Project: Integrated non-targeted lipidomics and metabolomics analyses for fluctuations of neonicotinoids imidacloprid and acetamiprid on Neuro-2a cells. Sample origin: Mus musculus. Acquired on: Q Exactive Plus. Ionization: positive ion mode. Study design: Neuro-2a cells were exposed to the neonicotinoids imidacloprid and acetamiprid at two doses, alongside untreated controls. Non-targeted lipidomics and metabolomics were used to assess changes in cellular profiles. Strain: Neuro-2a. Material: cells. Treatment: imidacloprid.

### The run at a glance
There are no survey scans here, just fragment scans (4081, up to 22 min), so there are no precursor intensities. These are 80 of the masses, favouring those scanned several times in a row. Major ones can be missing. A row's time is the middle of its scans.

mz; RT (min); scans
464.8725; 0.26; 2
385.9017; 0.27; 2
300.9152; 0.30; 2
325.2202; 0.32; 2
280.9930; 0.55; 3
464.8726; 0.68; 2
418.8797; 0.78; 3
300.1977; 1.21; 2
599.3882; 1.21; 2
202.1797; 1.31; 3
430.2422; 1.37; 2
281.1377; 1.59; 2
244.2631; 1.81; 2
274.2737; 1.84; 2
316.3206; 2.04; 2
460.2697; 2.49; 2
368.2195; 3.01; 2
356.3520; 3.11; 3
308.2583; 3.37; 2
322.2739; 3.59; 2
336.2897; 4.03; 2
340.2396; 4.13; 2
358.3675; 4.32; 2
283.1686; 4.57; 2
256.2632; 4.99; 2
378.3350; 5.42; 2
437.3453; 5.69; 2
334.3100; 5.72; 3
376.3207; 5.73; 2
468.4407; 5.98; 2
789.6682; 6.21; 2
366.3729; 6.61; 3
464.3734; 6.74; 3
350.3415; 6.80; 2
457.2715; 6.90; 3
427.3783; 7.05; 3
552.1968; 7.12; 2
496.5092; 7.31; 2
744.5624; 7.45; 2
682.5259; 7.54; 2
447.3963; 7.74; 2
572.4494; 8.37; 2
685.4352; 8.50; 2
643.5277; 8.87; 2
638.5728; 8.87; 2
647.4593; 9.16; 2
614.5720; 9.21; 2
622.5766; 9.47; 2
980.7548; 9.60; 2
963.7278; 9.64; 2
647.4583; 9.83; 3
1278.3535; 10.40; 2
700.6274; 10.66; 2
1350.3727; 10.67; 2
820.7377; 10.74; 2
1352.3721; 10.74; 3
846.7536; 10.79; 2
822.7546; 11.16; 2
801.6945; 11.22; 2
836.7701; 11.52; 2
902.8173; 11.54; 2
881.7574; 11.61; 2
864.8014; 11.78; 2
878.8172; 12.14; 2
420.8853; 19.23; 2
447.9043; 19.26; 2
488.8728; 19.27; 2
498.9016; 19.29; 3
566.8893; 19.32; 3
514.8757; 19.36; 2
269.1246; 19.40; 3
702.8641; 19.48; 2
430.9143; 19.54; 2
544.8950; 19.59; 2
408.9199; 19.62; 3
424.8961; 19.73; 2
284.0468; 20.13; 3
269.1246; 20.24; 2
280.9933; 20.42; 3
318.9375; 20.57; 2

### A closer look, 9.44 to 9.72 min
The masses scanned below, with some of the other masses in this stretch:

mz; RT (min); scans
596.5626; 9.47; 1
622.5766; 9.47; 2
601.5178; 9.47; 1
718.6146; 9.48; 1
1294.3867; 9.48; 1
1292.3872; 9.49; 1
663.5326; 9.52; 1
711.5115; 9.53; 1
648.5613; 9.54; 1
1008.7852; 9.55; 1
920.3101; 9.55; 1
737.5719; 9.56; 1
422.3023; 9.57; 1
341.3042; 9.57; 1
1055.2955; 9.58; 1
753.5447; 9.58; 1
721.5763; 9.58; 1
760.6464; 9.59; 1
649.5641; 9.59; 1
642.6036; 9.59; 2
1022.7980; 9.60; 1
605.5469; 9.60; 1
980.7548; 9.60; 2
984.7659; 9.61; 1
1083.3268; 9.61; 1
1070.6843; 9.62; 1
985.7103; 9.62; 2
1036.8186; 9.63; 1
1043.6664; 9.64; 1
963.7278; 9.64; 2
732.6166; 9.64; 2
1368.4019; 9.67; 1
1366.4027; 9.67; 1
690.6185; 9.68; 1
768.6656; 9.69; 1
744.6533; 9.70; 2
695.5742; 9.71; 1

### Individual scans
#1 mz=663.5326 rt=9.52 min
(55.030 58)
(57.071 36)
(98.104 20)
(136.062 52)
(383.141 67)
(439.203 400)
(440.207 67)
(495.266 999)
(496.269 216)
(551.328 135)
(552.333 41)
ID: The ion is C39H76KO5+. This ion alone may not settle the call. Much of the strong signal is not assigned to this ion.

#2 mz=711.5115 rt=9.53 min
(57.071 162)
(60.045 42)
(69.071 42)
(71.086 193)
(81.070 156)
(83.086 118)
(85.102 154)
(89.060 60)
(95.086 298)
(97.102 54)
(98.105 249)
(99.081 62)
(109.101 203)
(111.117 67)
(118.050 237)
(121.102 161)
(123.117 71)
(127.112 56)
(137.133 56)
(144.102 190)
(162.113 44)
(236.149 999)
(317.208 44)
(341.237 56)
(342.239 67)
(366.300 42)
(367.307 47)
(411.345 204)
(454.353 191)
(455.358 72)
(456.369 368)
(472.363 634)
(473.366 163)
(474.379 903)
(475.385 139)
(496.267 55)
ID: By mass alone: 137.133 C10H17+, 127.112 C8H15O+, 121.102 C9H13+, 118.050 C4H8NO3+, 111.117 C8H15+, 109.101 C8H13+, 99.081 C6H11O+, 97.102 C7H13+, 95.086 C7H11+, 89.060 C4H9O2+, 85.102 C6H13+, 83.086 C6H11+, 81.070 C6H9+, 71.086 C5H11+, 57.071 C4H9+.

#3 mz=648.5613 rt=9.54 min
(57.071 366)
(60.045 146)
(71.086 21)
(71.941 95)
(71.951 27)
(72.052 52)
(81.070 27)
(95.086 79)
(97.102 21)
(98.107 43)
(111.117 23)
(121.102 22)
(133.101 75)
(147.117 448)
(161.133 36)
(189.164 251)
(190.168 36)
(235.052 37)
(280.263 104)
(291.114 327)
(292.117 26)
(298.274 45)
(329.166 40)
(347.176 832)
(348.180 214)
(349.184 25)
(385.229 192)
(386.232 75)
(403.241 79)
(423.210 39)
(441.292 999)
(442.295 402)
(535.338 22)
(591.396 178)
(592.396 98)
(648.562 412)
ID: By mass alone: 147.117 C11H15+, 133.101 C10H13+, 95.086 C7H11+, 60.045 C2H6NO+, 57.071 C4H9+.

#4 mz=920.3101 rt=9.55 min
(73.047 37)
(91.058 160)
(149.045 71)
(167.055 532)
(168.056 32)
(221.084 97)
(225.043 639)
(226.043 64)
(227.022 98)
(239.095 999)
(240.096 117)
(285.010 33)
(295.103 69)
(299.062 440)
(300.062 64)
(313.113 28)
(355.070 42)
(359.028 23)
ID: Likely siloxane background ion. (p = 0.95)

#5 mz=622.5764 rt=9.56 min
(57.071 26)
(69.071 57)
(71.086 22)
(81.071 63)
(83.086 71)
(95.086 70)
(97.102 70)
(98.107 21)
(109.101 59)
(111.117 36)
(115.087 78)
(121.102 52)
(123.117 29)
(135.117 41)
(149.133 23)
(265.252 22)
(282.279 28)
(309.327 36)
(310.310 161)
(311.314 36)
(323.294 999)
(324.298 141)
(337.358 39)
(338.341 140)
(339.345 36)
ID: C39H76NO4+; most likely C39H72O4 as [M+NH4]+. No structure assigned. (p = 0.95). Class: Fatty Acyls.
Peak formulas, by exact mass: 323.294: C21H39O2+ | 310.310: C20H40NO+ | 135.117: C10H15+ | 121.102: C9H13+ | 109.101: C8H13+ | 97.102: C7H13+ | 95.086: C7H11+ | 83.086: C6H11+ | 81.071: C6H9+ | 69.071: C5H9+

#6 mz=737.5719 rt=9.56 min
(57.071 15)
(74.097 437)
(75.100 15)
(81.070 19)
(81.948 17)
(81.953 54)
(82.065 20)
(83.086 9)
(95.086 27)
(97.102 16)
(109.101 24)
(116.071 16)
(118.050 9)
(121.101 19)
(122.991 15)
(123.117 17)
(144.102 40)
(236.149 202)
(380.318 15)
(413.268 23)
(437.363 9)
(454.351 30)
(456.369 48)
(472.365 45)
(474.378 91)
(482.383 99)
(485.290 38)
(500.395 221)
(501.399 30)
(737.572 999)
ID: By mass alone: 109.101 C8H13+, 95.086 C7H11+, 74.097 C4H12N+.

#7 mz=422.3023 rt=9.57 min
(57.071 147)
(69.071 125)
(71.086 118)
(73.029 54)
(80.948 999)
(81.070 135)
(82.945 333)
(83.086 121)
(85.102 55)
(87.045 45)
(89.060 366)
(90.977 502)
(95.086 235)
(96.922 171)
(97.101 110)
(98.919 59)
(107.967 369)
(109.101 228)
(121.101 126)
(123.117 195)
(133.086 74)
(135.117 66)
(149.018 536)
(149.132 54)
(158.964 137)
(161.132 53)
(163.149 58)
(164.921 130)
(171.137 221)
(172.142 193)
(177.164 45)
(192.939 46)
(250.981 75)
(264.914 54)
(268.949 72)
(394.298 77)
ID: The ion is C23H45KNO3+. This ion alone may not settle the call. Much of the strong signal is not assigned to this ion.

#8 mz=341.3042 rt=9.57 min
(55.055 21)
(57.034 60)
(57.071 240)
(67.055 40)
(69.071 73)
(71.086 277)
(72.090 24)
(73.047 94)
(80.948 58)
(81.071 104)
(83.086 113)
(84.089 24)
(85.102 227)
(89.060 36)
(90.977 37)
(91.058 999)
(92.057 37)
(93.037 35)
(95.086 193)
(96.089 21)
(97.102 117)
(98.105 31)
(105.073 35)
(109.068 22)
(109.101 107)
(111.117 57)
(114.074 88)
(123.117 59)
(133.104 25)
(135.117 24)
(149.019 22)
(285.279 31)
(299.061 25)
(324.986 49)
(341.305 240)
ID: The ion is C21H41O3+. (p = 1.00). Class: Glycerolipids. Possibly formed in the source.
Peak formulas, by exact mass: 341.305: C21H41O3+ precursor | 111.117: C8H15+ | 109.101: C8H13+ | 97.102: C7H13+ | 95.086: C7H11+ | 85.102: C6H13+ | 83.086: C6H11+ | 81.071: C6H9+ | 71.086: C5H11+ | 69.071: C5H9+ | 57.071: C4H9+ | 57.034: C3H5O+

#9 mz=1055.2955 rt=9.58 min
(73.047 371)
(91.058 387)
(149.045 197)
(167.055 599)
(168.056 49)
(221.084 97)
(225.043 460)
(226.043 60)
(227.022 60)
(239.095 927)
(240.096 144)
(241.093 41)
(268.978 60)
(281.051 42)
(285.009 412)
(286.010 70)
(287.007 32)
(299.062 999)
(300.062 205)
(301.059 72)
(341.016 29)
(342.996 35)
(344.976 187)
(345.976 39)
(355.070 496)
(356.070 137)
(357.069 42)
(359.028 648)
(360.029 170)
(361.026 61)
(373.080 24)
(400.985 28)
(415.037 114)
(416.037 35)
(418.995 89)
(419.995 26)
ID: Likely siloxane background ion. (p = 0.95)

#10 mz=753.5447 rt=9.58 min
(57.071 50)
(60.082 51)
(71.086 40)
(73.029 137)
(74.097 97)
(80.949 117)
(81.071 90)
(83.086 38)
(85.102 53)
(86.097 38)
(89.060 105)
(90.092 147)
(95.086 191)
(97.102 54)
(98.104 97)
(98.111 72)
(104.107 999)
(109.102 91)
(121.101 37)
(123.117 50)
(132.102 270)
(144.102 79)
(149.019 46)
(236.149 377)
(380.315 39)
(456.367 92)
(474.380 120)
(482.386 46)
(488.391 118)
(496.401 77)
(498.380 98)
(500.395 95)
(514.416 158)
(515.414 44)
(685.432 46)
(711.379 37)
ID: By mass alone: 144.102 C7H14NO2+, 109.102 C8H13+, 104.107 C5H14NO+, 97.102 C7H13+, 95.086 C7H11+, 90.092 C4H12NO+, 89.060 C4H9O2+, 85.102 C6H13+, 81.071 C6H9+, 74.097 C4H12N+, 73.029 C3H5O2+, 60.082 C3H10N+. Possible markers: 104.107 (choline).

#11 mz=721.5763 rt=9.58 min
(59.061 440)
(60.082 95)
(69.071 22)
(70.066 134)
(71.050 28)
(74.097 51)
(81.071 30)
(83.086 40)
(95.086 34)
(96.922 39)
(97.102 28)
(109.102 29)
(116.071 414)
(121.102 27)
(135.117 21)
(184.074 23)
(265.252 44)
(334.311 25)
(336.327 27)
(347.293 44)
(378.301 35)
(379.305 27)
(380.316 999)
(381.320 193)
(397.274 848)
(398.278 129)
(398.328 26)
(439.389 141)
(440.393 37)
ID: By mass alone: 116.071 C5H10NO2+, 74.097 C4H12N+, 70.066 C4H8N+, 60.082 C3H10N+, 59.061 C2H7N2+.

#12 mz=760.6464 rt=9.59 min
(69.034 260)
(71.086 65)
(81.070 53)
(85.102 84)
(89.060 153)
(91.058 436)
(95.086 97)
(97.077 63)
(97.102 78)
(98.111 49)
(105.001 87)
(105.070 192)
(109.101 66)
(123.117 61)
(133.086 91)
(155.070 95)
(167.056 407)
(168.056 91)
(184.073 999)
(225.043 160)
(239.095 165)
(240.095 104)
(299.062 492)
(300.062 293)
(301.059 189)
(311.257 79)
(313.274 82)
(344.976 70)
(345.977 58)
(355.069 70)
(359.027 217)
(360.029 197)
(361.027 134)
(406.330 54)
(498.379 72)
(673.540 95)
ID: By mass alone: 109.101 C8H13+, 105.070 C8H9+, 97.102 C7H13+, 97.077 C5H9N2+, 95.086 C7H11+, 89.060 C4H9O2+, 85.102 C6H13+, 81.070 C6H9+, 71.086 C5H11+, 69.034 C4H5O+. Possible markers: 89.060 (polyethylene glycol unit).

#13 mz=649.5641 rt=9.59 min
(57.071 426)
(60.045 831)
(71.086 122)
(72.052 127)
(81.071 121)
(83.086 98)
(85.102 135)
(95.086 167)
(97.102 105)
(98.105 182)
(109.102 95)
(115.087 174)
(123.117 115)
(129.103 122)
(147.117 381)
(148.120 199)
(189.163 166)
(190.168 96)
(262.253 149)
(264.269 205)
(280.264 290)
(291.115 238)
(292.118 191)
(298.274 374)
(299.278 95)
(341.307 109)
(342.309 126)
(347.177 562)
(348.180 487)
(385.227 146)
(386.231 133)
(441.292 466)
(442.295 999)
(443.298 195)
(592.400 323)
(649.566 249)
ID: By mass alone: 147.117 C11H15+, 129.103 C6H13N2O+, 115.087 C5H11N2O+, 109.102 C8H13+, 97.102 C7H13+, 95.086 C7H11+, 85.102 C6H13+, 83.086 C6H11+, 81.071 C6H9+, 71.086 C5H11+, 60.045 C2H6NO+, 57.071 C4H9+.

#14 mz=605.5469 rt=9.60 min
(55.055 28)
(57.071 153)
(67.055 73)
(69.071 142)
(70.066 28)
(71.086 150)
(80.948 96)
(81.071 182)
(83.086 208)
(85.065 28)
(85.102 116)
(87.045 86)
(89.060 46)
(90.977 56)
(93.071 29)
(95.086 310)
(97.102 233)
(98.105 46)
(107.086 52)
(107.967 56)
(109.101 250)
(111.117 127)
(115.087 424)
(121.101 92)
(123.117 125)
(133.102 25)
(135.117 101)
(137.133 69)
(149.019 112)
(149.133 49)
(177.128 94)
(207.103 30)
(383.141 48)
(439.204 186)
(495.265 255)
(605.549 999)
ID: Ion formula probably C39H73O4+. This scan alone may not settle the call. (p = 0.67).
Peak formulas, by exact mass: 605.549: C39H73O4+ precursor | 207.103: C12H15O3+ | 177.128: C12H17O+ | 149.133: C11H17+ | 137.133: C10H17+ | 135.117: C10H15+ | 133.102: C10H13+ | 121.101: C9H13+ | 111.117: C8H15+ | 109.101: C8H13+ | 107.086: C8H11+ | 97.102: C7H13+ | 95.086: C7H11+ | 93.071: C7H9+ | 87.045: C4H7O2+ | 85.102: C6H13+ | 85.065: C5H9O+ | 83.086: C6H11+ | 81.071: C6H9+ | 71.086: C5H11+ | 69.071: C5H9+ | 67.055: C5H7+ | 57.071: C4H9+ | 55.055: C4H7+

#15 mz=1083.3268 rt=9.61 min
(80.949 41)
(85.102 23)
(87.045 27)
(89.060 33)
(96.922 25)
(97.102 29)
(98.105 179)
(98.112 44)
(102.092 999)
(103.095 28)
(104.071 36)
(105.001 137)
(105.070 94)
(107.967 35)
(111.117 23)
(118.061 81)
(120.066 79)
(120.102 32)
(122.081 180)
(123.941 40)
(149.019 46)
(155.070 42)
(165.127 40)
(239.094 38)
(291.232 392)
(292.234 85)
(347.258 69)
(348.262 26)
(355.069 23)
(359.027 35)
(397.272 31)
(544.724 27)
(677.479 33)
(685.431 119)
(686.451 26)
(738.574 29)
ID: By mass alone: 122.081 C4H12NO3+, 120.066 C4H10NO3+, 105.070 C8H9+, 102.092 C5H12NO+.

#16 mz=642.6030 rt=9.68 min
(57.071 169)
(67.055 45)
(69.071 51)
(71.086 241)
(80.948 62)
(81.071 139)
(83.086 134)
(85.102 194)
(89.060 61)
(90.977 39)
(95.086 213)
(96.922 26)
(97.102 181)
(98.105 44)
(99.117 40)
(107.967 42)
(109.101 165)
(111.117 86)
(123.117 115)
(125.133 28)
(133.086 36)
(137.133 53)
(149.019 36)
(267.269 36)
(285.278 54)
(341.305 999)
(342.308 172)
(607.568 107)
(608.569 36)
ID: Level 3: DG 18:0_18:0 | C39H76O5 | [M+NH4]+. Branching and the place of the chain on the backbone are not determined.
Peak formulas, by exact mass: 607.568: C39H75O4+ loss of H2O + NH3 | 341.305: C21H41O3+ | 137.133: C10H17+ | 111.117: C8H15+ | 109.101: C8H13+ | 97.102: C7H13+ | 95.086: C7H11+ | 85.102: C6H13+ | 83.086: C6H11+ | 81.071: C6H9+ | 71.086: C5H11+ | 69.071: C5H9+ | 67.055: C5H7+ | 57.071: C4H9+

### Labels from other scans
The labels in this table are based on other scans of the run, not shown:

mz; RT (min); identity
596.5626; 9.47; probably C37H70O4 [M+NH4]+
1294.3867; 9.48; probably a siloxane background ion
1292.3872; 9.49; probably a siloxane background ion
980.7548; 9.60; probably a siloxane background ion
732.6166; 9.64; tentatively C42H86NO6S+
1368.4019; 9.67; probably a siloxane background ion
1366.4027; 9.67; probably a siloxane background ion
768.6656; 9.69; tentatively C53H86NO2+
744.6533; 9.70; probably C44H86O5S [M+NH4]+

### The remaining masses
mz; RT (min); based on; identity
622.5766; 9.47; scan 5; probably C39H72O4 [M+NH4]+
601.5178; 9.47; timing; probably [M+Na]+ of the molecule that gives 596.5626 (C37H70O4)
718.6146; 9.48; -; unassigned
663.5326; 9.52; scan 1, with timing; probably [M+K]+ of the molecule that gives 642.6036 (DG 18:0_18:0)
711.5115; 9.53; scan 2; unassigned
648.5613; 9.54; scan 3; unassigned
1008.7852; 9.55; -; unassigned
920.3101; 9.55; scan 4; probably a siloxane background ion
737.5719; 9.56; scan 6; unassigned
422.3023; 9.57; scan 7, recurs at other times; probably C23H45KNO3+ (the spectrum may be mixed) (perhaps background, or a peak's tail)
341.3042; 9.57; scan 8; C21H41O3+
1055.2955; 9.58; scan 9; probably a siloxane background ion
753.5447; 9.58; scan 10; unassigned
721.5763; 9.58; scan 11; unassigned
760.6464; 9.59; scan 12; unassigned
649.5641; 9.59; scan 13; unassigned
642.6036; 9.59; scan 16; DG 18:0_18:0, C39H76O5 [M+NH4]+
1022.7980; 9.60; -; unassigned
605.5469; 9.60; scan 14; tentatively C39H73O4+
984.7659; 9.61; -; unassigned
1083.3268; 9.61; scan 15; unassigned
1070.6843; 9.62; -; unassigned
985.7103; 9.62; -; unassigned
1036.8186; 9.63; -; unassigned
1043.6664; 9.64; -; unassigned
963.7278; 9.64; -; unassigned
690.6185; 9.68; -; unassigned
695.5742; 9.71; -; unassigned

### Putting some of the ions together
- At 9.47 min, 2 masses probably come from one molecule, C37H70O4: 596.5626 [M+NH4]+ and 601.5178 [M+Na]+.
- At 9.59 min, 2 masses probably come from one molecule, DG 18:0_18:0 (C39H76O5): 642.6036 [M+NH4]+ and 663.5326 [M+K]+.